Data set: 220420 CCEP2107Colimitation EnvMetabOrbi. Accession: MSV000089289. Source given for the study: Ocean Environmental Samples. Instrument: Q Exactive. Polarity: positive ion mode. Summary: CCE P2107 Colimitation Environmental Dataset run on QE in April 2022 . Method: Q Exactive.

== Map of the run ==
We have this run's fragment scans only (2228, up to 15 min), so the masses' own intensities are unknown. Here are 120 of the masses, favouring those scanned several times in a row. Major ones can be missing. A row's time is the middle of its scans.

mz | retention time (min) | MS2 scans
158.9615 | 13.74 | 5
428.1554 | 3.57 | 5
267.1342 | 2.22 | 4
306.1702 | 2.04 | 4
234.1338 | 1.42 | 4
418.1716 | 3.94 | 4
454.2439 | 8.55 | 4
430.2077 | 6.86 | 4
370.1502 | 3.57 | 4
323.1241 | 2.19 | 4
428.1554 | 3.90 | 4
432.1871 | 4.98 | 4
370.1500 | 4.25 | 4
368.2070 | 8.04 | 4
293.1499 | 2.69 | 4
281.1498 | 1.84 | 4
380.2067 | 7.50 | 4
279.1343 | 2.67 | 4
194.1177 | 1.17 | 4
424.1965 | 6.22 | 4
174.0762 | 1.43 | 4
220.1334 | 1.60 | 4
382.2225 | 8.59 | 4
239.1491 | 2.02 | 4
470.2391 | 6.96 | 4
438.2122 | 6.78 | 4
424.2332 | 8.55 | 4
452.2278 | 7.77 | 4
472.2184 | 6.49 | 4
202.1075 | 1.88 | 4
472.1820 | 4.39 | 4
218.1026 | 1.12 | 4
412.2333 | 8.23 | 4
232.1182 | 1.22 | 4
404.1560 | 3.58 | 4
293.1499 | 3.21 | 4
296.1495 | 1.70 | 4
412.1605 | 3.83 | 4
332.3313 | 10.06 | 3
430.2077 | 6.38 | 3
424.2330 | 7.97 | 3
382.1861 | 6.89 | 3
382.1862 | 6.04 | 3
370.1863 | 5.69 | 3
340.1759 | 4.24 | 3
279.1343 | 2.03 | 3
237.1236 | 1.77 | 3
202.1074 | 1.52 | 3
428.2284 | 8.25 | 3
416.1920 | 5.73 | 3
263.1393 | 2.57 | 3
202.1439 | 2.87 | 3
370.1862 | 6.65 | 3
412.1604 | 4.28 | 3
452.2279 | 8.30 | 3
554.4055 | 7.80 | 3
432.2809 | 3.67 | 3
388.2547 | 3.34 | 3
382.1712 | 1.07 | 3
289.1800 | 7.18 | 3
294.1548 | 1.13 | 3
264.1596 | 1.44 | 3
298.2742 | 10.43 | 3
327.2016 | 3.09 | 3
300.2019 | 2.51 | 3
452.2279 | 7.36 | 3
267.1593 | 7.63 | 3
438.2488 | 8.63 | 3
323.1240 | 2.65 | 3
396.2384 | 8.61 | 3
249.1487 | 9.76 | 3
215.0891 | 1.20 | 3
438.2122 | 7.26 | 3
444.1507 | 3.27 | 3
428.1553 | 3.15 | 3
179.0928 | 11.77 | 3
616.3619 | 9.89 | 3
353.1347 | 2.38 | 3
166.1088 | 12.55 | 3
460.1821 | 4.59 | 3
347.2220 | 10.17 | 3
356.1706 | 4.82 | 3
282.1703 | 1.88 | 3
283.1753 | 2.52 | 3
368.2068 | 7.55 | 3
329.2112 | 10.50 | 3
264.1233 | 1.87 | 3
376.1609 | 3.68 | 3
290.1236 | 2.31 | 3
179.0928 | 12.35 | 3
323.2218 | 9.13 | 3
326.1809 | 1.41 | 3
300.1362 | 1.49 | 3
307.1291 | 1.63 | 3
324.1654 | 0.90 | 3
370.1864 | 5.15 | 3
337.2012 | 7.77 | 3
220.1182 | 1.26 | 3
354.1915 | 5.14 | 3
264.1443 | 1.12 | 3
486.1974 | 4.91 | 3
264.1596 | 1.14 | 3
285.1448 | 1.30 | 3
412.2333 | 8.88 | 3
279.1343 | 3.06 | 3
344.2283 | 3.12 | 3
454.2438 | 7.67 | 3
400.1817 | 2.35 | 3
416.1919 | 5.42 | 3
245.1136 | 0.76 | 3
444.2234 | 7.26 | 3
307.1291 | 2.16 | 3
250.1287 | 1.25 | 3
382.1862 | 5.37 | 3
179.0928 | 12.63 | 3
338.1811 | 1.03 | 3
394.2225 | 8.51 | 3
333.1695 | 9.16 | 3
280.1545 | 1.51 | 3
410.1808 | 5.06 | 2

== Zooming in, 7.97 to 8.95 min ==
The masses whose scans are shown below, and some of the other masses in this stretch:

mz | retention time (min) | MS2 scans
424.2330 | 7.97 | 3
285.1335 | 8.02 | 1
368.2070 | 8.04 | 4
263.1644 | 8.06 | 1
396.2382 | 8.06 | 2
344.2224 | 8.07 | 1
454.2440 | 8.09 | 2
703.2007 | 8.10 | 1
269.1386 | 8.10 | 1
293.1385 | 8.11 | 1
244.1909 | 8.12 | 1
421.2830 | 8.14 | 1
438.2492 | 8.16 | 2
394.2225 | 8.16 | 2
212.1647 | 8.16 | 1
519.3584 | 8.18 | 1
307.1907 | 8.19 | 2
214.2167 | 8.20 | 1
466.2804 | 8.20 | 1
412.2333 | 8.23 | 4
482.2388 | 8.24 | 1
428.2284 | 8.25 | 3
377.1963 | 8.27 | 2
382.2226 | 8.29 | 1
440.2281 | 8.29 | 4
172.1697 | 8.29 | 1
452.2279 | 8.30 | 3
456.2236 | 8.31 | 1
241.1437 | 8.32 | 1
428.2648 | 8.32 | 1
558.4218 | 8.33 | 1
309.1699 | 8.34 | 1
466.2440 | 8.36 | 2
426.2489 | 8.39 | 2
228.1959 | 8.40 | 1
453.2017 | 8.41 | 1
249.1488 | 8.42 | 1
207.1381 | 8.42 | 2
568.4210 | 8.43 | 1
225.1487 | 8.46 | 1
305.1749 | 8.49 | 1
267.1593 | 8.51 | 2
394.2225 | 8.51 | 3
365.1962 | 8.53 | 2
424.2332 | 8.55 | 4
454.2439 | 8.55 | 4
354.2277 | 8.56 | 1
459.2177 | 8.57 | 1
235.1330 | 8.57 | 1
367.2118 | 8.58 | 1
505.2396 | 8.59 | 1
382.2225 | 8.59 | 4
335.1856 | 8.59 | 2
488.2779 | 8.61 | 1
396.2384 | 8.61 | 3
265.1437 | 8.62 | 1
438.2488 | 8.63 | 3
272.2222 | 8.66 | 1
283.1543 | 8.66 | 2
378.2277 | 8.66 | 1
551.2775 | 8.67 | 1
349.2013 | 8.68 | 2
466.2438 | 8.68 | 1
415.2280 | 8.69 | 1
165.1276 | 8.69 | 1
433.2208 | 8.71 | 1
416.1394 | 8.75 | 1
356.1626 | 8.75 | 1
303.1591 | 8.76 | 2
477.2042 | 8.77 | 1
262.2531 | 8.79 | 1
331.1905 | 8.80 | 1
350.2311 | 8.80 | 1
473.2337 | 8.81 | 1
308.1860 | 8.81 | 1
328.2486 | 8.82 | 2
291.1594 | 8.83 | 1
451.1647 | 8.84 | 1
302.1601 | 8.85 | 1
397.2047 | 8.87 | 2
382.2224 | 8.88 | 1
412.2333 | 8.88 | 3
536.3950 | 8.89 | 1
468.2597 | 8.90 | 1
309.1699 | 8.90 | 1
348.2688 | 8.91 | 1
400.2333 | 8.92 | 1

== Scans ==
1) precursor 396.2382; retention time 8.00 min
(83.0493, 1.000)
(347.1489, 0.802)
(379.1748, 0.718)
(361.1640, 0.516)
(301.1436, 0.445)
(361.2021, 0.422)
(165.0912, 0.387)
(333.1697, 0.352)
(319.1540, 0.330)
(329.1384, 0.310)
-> C21H34NO6+; most likely C21H30O6 as [M+NH4]+. No structure assigned.
Annotated peaks: 83.0493 = C5H7O+; 165.0912 = C10H13O2+; 301.1436 = C18H21O4+; 319.1540 = C18H23O5+; 333.1697 = C19H25O5+; 361.2021 = C21H29O5+

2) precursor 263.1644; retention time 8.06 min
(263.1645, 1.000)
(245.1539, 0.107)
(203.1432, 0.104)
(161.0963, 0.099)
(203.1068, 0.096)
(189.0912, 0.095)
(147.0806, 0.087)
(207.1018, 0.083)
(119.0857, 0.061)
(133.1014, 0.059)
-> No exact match. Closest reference: parthenolide, C=C1C(=O)OC2C1CCC(C)=CCCC1(C)OC21 ([M+H]+ 249.1485), shifted by +14.0157 (+CH2). That gives C16H22O3 ([M+H]+). The link is tentative.
Annotated peaks: 119.0857 = C9H11+; 133.1014 = C10H13+; 147.0806 = C10H11O+; 161.0963 = C11H13O+; 189.0912 = C12H13O2+; 203.1068 = C13H15O2+; 203.1432 = C14H19O+; 245.1539 = C16H21O2+; 263.1645 = C16H23O3+ precursor

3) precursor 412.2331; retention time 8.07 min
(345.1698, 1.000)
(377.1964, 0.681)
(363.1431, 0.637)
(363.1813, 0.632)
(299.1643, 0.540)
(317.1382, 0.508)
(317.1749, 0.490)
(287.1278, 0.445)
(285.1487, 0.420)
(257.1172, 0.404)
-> C21H34NO7+; most likely C21H30O7 as [M+NH4]+. No structure assigned.
Annotated peaks: 285.1487 = C18H21O3+; 299.1643 = C19H23O3+; 317.1382 = C18H21O5+; 317.1749 = C19H25O4+; 345.1698 = C20H25O5+; 363.1813 = C20H27O6+; 377.1964 = C21H29O6+

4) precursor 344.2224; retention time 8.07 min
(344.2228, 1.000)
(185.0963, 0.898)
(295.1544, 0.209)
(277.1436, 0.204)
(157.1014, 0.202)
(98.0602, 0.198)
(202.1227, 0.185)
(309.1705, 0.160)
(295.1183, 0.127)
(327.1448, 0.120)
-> Ion formula C21H30NO3+; adduct and structure open. A better scan would help confirm this.
Annotated peaks: 98.0602 = C5H8NO+; 157.1014 = C12H13+; 185.0963 = C13H13O+; 202.1227 = C13H16NO+; 344.2228 = C21H30NO3+ precursor

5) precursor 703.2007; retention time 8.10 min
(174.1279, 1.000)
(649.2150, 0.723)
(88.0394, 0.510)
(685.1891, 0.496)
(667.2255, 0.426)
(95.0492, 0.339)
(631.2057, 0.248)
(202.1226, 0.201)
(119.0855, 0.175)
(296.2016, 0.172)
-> C31H31ClF3N8O6+ fits the precursor's mass; [M+H]+ of C31H30ClF3N8O6. Structure not assigned.
Annotated peaks: 88.0394 = C3H6NO2+; 95.0492 = C6H7O+; 119.0855 = C9H11+; 174.1279 = C12H16N+; 631.2057 = C30H31ClF3N6O4+; 649.2150 = C31H28F3N8O5+; 667.2255 = C31H30F3N8O6+; 685.1891 = C31H29ClF3N8O5+

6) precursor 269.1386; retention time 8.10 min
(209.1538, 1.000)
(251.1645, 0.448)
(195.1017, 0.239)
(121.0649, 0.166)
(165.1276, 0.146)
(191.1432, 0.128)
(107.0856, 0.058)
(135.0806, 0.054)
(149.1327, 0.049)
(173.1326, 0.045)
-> C14H21O5+; most likely C14H20O5 as [M+H]+. No structure assigned.
Annotated peaks: 107.0856 = C8H11+; 121.0649 = C8H9O+; 135.0806 = C9H11O+; 149.1327 = C11H17+; 165.1276 = C11H17O+; 173.1326 = C13H17+; 191.1432 = C13H19O+; 195.1017 = C11H15O3+

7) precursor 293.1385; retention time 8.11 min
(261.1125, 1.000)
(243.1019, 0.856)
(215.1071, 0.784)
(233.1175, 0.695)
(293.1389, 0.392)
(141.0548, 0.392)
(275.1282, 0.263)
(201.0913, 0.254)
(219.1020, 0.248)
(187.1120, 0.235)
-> Ion formula C16H21O5+; adduct and structure open.
Annotated peaks: 141.0548 = C7H9O3+; 187.1120 = C13H15O+; 201.0913 = C13H13O2+; 215.1071 = C14H15O2+; 219.1020 = C13H15O3+; 233.1175 = C14H17O3+; 243.1019 = C15H15O3+; 261.1125 = C15H17O4+; 275.1282 = C16H19O4+; 293.1389 = C16H21O5+ precursor

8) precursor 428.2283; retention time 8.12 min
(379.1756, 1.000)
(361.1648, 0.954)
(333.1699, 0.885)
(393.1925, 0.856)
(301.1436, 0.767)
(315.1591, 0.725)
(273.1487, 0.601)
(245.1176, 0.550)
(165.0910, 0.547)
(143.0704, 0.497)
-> C21H34NO8+; most likely C21H30O8 as [M+NH4]+. No structure assigned.
Annotated peaks: 143.0704 = C7H11O3+; 165.0910 = C10H13O2+; 301.1436 = C18H21O4+; 315.1591 = C19H23O4+; 333.1699 = C19H25O5+; 361.1648 = C20H25O6+; 379.1756 = C20H27O7+

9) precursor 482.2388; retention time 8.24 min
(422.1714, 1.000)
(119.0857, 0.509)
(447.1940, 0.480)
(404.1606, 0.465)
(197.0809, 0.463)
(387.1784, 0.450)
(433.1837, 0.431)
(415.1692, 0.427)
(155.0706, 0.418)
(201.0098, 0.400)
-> Best ion formula, uncertain: C24H36NO9+.
Annotated peaks: 119.0857 = C9H11+; 155.0706 = C8H11O3+; 197.0809 = C10H13O4+

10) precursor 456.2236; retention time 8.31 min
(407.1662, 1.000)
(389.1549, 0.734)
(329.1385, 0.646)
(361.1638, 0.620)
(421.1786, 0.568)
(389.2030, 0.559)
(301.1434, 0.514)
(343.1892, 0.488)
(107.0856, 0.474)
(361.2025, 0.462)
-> C22H34NO9+; most likely C22H30O9 as [M+NH4]+. No structure assigned.
Annotated peaks: 107.0856 = C8H11+; 329.1385 = C19H21O5+

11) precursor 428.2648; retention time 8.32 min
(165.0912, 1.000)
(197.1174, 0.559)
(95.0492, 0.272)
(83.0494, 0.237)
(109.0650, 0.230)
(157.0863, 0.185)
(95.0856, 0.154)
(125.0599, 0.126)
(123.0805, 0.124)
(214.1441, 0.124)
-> C22H38NO7+; most likely C22H37NO7 as [M+H]+. No structure assigned.
Annotated peaks: 83.0494 = C5H7O+; 95.0492 = C6H7O+; 95.0856 = C7H11+; 109.0650 = C7H9O+; 123.0805 = C8H11O+; 125.0599 = C7H9O2+; 157.0863 = C8H13O3+; 165.0912 = C10H13O2+; 197.1174 = C11H17O3+; 214.1441 = C11H20NO3+

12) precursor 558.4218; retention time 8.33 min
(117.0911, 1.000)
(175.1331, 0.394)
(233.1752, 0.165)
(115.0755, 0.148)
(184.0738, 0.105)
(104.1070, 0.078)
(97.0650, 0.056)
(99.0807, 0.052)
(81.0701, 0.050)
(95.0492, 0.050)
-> Tentatively PPG (9), CC(O)COC(C)COC(C)COC(C)COC(C)COC(C)COC(C)COC(C)COC(C)CO (C27H56O10, [M+NH4]+). Likely class: Organooxygen compounds.
Possible structures for C27H56O10 [M+NH4]+ (probability): PPG (9), CC(O)COC(C)COC(C)COC(C)COC(C)COC(C)COC(C)COC(C)COC(C)CO: 0.63; none of these: 0.37
Annotated peaks: 81.0701 = C6H9+; 95.0492 = C6H7O+; 97.0650 = C6H9O+; 99.0807 = C6H11O+; 115.0755 = C6H11O2+; 117.0911 = C6H13O2+; 175.1331 = C9H19O3+; 233.1752 = C12H25O4+

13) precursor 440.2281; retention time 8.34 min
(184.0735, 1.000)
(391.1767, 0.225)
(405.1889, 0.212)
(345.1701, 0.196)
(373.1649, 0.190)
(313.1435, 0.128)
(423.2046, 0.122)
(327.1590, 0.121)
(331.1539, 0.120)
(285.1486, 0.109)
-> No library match. Formula candidates: C22H34NO8+, score 0.73. Under C22H34NO8+: fragment formulas: 373.1649 C21H25O6+, 345.1701 C20H25O5+, 331.1539 C19H23O5+, 327.1590 C20H23O4+, 313.1435 C19H21O4+.

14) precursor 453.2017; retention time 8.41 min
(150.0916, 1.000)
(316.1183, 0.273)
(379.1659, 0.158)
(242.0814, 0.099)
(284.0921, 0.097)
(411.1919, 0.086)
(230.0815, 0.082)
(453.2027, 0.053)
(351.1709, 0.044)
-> Best ion formula, uncertain: C25H29N2O6+.
Annotated peaks: 150.0916 = C9H12NO+; 230.0815 = C13H12NO3+; 242.0814 = C14H12NO3+; 284.0921 = C16H14NO4+; 316.1183 = C17H18NO5+; 351.1709 = C21H23N2O3+; 379.1659 = C22H23N2O4+; 411.1919 = C23H27N2O5+; 453.2027 = C25H29N2O6+ precursor

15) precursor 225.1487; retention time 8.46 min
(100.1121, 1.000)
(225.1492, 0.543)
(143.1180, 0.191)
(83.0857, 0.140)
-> Ion formula C13H21O3+; adduct and structure open. A better scan would help confirm this.

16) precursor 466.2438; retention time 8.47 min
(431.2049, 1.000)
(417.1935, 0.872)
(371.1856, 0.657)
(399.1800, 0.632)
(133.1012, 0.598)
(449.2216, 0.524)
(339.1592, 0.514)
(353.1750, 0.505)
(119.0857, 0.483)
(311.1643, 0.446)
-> C24H36NO8+; most likely C24H32O8 as [M+NH4]+. No structure assigned.
Annotated peaks: 119.0857 = C9H11+; 133.1012 = C10H13+; 339.1592 = C21H23O4+; 353.1750 = C22H25O4+; 371.1856 = C22H27O5+; 399.1800 = C23H27O6+

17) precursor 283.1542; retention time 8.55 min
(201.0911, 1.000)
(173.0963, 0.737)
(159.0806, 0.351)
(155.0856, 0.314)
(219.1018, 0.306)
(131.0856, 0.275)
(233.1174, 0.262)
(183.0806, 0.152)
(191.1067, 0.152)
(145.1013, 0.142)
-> C15H23O5+; most likely C15H22O5 as [M+H]+. No structure assigned.
Annotated peaks: 131.0856 = C10H11+; 145.1013 = C11H13+; 155.0856 = C12H11+; 173.0963 = C12H13O+; 183.0806 = C13H11O+; 191.1067 = C12H15O2+; 201.0911 = C13H13O2+; 219.1018 = C13H15O3+; 233.1174 = C14H17O3+

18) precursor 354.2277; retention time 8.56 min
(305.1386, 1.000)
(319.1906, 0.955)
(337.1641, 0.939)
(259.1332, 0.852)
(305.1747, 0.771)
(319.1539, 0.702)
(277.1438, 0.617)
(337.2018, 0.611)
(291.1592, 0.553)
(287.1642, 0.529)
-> C19H32NO5+; most likely C19H28O5 as [M+NH4]+. No structure assigned.
Annotated peaks: 259.1332 = C16H19O3+; 277.1438 = C16H21O4+; 287.1642 = C18H23O3+; 291.1592 = C17H23O4+; 305.1747 = C18H25O4+; 319.1906 = C19H27O4+; 337.2018 = C19H29O5+

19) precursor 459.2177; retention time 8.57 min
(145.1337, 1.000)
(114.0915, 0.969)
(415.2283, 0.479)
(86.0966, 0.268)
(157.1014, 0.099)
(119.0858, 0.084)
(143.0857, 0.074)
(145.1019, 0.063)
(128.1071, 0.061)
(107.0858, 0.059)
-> Best ion formula, uncertain: C23H37Cl2N2O3+.
Annotated peaks: 86.0966 = C5H12N+; 107.0858 = C8H11+; 114.0915 = C6H12NO+; 119.0858 = C9H11+; 128.1071 = C7H14NO+; 143.0857 = C11H11+; 145.1019 = C11H13+; 145.1337 = C7H17N2O+; 157.1014 = C12H13+; 415.2283 = C22H37Cl2N2O+

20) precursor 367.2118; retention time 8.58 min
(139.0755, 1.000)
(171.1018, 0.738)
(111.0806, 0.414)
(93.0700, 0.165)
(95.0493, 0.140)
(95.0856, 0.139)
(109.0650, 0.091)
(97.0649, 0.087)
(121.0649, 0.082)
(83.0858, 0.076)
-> C20H31O6+; most likely C20H30O6 as [M+H]+. No structure assigned.
Annotated peaks: 83.0858 = C6H11+; 93.0700 = C7H9+; 95.0493 = C6H7O+; 95.0856 = C7H11+; 97.0649 = C6H9O+; 109.0650 = C7H9O+; 111.0806 = C7H11O+; 121.0649 = C8H9O+; 139.0755 = C8H11O2+; 171.1018 = C9H15O3+

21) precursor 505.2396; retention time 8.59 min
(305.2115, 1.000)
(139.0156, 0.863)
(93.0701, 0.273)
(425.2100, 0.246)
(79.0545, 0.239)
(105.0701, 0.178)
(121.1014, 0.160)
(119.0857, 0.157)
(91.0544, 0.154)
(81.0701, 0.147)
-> C25H38NaO9+; most likely C25H38O9 as [M+Na]+. No structure assigned. Another ion of the same compound would help confirm this.
Annotated peaks: 79.0545 = C6H7+; 81.0701 = C6H9+; 91.0544 = C7H7+; 93.0701 = C7H9+; 105.0701 = C8H9+; 119.0857 = C9H11+; 121.1014 = C9H13+; 305.2115 = C19H29O3+

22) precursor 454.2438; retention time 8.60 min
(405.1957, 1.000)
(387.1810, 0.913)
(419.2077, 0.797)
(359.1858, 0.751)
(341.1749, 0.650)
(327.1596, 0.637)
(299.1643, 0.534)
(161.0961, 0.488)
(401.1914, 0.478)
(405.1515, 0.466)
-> C23H36NO8+; most likely C23H32O8 as [M+NH4]+. No structure assigned. Likely class: Prenol lipids.
Annotated peaks: 161.0961 = C11H13O+; 327.1596 = C20H23O4+; 341.1749 = C21H25O4+; 359.1858 = C21H27O5+; 387.1810 = C22H27O6+; 419.2077 = C23H31O7+

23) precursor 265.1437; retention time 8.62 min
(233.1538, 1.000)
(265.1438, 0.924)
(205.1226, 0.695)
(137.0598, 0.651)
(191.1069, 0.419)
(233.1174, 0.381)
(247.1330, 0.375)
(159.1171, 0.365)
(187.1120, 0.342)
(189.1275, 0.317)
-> Ion formula C15H21O4+; adduct and structure open.
Annotated peaks: 137.0598 = C8H9O2+; 159.1171 = C12H15+; 187.1120 = C13H15O+; 189.1275 = C13H17O+; 191.1069 = C12H15O2+; 205.1226 = C13H17O2+; 233.1174 = C14H17O3+; 247.1330 = C15H19O3+; 265.1438 = C15H21O4+ precursor

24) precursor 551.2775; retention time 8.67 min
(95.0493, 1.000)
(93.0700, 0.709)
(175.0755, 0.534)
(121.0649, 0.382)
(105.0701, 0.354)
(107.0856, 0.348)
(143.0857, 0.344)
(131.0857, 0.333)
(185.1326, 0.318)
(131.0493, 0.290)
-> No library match. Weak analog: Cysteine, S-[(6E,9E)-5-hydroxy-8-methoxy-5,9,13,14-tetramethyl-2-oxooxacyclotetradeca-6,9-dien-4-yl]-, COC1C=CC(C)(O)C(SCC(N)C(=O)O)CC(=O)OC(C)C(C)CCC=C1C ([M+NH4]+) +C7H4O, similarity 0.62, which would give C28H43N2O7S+. Formula candidates: C29H44O8P+, score 0.38. Low-mass fragments fit 143.0857 C11H11+, 131.0857 C10H11+, 121.0649 C8H9O+, 107.0856 C8H11+, 105.0701 C8H9+, 95.0493 C6H7O+, 93.0700 C7H9+.

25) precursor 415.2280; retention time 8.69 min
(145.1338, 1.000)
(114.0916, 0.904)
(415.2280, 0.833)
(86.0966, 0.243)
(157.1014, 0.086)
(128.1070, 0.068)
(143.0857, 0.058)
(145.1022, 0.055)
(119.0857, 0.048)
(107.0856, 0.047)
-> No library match. No formula scored well. Low-mass fragments fit 157.1014 C12H13+, 145.1338 C7H17N2O+, 143.0857 C11H11+, 128.1070 C7H14NO+, 114.0916 C6H12NO+, 86.0966 C5H12N+.

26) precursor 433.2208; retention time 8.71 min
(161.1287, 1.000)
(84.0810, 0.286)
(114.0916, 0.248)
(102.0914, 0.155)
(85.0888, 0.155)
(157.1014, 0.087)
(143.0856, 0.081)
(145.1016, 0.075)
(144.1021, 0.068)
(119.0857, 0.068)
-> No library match. No formula scored well. Low-mass fragments fit 161.1287 C7H17N2O2+, 157.1014 C12H13+, 145.1016 C11H13+, 144.1021 C7H14NO2+, 143.0856 C11H11+, 119.0857 C9H11+, 114.0916 C6H12NO+, 102.0914 C5H12NO+, 84.0810 C5H10N+.

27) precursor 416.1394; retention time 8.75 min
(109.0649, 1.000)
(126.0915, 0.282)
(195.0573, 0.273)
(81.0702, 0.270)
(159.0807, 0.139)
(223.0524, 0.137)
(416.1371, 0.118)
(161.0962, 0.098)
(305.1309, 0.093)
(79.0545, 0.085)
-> Best ion formula, uncertain: C20H28Cl2NO4+.
Annotated peaks: 79.0545 = C6H7+; 81.0702 = C6H9+; 109.0649 = C7H9O+; 126.0915 = C7H12NO+; 159.0807 = C11H11O+; 161.0962 = C11H13O+; 195.0573 = C11H12ClO+; 223.0524 = C12H12ClO2+; 305.1309 = C18H22ClO2+; 416.1371 = C20H28Cl2NO4+ precursor

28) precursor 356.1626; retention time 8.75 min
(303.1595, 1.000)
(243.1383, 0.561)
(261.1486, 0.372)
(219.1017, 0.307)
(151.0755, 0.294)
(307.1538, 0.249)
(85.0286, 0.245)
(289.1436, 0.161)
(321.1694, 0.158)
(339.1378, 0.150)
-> Likely calcium adduct ion: CaC15H28N2O5+.

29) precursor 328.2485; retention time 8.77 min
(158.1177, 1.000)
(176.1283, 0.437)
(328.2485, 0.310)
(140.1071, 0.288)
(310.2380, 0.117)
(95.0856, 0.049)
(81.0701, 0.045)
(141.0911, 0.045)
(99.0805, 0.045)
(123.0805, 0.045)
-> Level 2: C18H33NO4 | [M+H]+ | CC(C)CC1NC(=O)CCCCCCCC(C)OC(=O)CC1O.
Annotated peaks: 123.0805 = C8H11O+; 140.1071 = C8H14NO+; 158.1177 = C8H16NO2+; 176.1283 = C8H18NO3+; 310.2380 = C18H32NO3+; 328.2485 = C18H34NO4+ precursor

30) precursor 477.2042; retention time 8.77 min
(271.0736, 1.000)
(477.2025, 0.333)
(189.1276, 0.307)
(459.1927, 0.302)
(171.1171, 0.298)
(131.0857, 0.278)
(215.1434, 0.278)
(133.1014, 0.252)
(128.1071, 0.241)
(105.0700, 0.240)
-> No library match. No formula scored well. Mass differences fit H2O to 459.1927. Low-mass fragments fit 171.1171 C13H15+, 133.1014 C10H13+, 131.0857 C10H11+, 128.1071 C7H14NO+, 105.0700 C8H9+.

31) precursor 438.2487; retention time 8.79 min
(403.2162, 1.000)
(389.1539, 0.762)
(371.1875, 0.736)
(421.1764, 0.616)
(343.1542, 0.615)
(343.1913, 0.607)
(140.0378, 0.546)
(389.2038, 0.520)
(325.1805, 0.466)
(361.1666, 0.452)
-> C23H36NO7+; most likely C23H32O7 as [M+NH4]+. No structure assigned.

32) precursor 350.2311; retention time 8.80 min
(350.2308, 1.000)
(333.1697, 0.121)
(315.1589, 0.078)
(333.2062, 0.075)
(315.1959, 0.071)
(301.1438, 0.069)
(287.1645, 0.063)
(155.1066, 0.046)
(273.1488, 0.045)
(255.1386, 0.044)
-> Appears at about the same time as scan 29, and together they fit one molecule, C18H33NO4, as [M+H]+ there and [M+Na]+ here. The ion is then C18H33NNaO4+.

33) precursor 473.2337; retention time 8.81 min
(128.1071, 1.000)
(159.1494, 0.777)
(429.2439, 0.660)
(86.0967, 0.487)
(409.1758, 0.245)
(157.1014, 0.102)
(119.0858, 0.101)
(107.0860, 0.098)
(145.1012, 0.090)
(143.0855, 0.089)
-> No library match. Formula candidates: C18H37N2O12+, score 0.13. Mass differences fit CO2 to 429.2439. Low-mass fragments fit 159.1494 C8H19N2O+, 157.1014 C12H13+, 145.1012 C11H13+, 143.0855 C11H11+, 128.1071 C7H14NO+, 119.0858 C9H11+, 107.0860 C8H11+, 86.0967 C5H12N+.

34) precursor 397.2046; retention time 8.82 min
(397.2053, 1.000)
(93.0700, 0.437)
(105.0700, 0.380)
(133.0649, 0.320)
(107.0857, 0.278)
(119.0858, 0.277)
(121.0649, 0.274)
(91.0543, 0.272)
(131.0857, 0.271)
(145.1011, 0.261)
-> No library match. Formula candidates: C21H33O5S+, score 0.75; C24H30ClN2O+, score 0.17. Under C21H33O5S+: fragments: 145.1011 C11H13+, 133.0649 C9H9O+, 131.0857 C10H11+, 121.0649 C8H9O+, 119.0858 C9H11+, 107.0857 C8H11+, 105.0700 C8H9+, 93.0700 C7H9+, 91.0543 C7H7+.

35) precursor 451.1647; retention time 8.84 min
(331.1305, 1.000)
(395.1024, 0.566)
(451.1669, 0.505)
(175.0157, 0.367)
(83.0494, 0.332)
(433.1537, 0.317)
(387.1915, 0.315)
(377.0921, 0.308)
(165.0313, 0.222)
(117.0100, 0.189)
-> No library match. Formula candidates: C19H33O8P2+, score 0.83; C24H29NaO5P+, score 0.10. Top candidate: [M+H]+ of C19H32O8P2. Under C19H33O8P2+: assigned ions: 433.1537 C19H31O7P2+, 395.1024 C15H25O8P2+, 377.0921 C15H23O7P2+, 175.0157 C6H8O4P+, 165.0313 C5H10O4P+, 83.0494 C5H7O+. Mass differences fit H2O to 433.1537, C4H8 to 395.1024.

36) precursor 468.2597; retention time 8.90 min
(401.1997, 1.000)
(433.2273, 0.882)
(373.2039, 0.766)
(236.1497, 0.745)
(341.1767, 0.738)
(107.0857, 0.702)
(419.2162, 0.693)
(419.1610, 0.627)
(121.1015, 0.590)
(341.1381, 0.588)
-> Ion formula C24H38NO8+; adduct and structure open.
Annotated peaks: 107.0857 = C8H11+; 121.1015 = C9H13+; 236.1497 = C10H22NO5+

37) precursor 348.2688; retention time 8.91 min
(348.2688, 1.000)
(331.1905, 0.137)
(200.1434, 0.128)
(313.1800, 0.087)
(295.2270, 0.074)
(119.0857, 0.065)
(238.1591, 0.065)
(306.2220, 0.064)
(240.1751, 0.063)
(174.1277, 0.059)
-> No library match. No formula scored well. Mass differences fit C3H6 to 306.2220. Low-mass fragments fit 174.1277 C12H16N+, 119.0857 C9H11+.

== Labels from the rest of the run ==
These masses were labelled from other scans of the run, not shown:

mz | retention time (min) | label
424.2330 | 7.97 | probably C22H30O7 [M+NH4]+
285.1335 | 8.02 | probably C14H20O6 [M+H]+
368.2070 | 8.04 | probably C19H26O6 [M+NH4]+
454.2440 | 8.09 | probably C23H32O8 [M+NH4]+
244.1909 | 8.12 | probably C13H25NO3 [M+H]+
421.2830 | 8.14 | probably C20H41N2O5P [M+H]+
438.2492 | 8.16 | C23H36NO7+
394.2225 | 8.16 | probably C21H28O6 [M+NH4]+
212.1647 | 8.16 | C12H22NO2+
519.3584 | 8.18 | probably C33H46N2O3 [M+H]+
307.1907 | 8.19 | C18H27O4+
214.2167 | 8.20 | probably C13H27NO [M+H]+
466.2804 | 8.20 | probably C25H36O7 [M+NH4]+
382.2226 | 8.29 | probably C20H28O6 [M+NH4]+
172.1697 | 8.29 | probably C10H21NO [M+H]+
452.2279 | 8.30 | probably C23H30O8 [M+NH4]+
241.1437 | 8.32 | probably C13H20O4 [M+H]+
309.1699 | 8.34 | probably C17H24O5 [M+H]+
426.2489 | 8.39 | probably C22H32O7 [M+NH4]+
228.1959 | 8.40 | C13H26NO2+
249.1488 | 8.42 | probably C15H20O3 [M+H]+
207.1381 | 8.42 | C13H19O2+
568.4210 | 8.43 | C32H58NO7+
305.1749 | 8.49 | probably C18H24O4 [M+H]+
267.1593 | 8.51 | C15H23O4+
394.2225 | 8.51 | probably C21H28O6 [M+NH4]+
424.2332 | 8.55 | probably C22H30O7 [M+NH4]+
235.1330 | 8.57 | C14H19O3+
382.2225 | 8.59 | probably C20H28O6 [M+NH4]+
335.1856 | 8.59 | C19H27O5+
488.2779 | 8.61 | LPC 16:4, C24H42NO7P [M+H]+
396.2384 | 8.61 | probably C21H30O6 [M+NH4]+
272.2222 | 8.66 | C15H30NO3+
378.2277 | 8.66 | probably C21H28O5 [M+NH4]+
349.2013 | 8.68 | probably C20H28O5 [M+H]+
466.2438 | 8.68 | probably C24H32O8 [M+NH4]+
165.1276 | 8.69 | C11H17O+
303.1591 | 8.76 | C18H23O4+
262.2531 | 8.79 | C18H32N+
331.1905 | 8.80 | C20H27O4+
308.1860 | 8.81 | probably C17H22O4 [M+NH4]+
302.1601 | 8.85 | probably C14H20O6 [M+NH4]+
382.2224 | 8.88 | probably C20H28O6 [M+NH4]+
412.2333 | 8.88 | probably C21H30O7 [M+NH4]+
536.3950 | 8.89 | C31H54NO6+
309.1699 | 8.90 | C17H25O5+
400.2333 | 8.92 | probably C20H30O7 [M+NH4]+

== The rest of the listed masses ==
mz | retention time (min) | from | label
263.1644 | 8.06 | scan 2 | probably C16H22O3 [M+H]+
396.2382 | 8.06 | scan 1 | probably C21H30O6 [M+NH4]+
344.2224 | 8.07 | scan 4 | probably C21H30NO3+
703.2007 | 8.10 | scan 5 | probably C31H30ClF3N8O6 [M+H]+
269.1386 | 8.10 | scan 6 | probably C14H20O5 [M+H]+
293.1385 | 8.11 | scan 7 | C16H21O5+
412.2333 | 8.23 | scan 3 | probably C21H30O7 [M+NH4]+
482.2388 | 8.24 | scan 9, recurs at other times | tentatively C24H36NO9+ (perhaps background, or a peak's tail)
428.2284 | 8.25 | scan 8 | probably C21H30O8 [M+NH4]+
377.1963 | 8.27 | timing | probably [M+H-H2O]+ of the molecule that gives 412.2333 (C21H30O7)
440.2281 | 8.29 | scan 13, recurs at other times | unknown (perhaps background, or a peak's tail)
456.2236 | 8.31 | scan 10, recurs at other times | probably C22H30O9 [M+NH4]+ (perhaps background, or a peak's tail)
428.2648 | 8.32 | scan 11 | probably C22H37NO7 [M+H]+
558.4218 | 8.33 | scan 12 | tentatively PPG (9), C27H56O10 [M+NH4]+, usually a lab contaminant
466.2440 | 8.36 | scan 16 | probably C24H32O8 [M+NH4]+
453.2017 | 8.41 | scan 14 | tentatively C25H29N2O6+
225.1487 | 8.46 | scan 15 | probably C13H21O3+
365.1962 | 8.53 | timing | probably [M+H]+ of the molecule that gives 382.2225 (C20H28O6)
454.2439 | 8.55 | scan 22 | probably C23H32O8 [M+NH4]+
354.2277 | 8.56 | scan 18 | probably C19H28O5 [M+NH4]+
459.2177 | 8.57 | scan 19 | tentatively C23H37Cl2N2O3+
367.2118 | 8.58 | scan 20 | probably C20H30O6 [M+H]+
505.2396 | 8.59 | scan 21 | probably C25H38O9 [M+Na]+
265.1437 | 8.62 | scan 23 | C15H21O4+
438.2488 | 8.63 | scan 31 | probably C23H32O7 [M+NH4]+
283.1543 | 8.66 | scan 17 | probably C15H22O5 [M+H]+
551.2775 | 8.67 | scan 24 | unknown
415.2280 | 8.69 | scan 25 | unknown
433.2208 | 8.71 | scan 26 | unknown
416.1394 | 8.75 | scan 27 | tentatively C20H28Cl2NO4+
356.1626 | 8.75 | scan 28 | probably a calcium adduct ion
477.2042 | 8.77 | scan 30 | unknown
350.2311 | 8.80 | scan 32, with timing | probably [M+Na]+ of the molecule that gives 328.2486 (putatively CC(C)CC1NC(=O)CCCCCCCC(C)OC(=O)CC1O)
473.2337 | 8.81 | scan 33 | unknown
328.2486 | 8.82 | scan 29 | putatively CC(C)CC1NC(=O)CCCCCCCC(C)OC(=O)CC1O, C18H33NO4 [M+H]+
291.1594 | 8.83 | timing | probably [M+H]+ of the molecule that gives 308.1860 (C17H22O4)
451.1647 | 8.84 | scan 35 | unknown
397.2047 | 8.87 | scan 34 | unknown
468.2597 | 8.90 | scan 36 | C24H38NO8+
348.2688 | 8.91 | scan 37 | unknown

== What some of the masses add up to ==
- At 8.23 min, 2 masses probably come from one molecule, C21H30O7: 412.2333 [M+NH4]+ and 377.1963 [M+H-H2O]+.
- At 8.59 min, 2 masses probably come from one molecule, C20H28O6: 382.2225 [M+NH4]+ and 365.1962 [M+H]+.
- At 8.81 min, 2 masses probably come from one molecule, C17H22O4: 308.1860 [M+NH4]+ and 291.1594 [M+H]+.
- At 8.82 min, 2 masses probably come from one molecule, putatively CC(C)CC1NC(=O)CCCCCCCC(C)OC(=O)CC1O (C18H33NO4): 328.2486 [M+H]+ and 350.2311 [M+Na]+.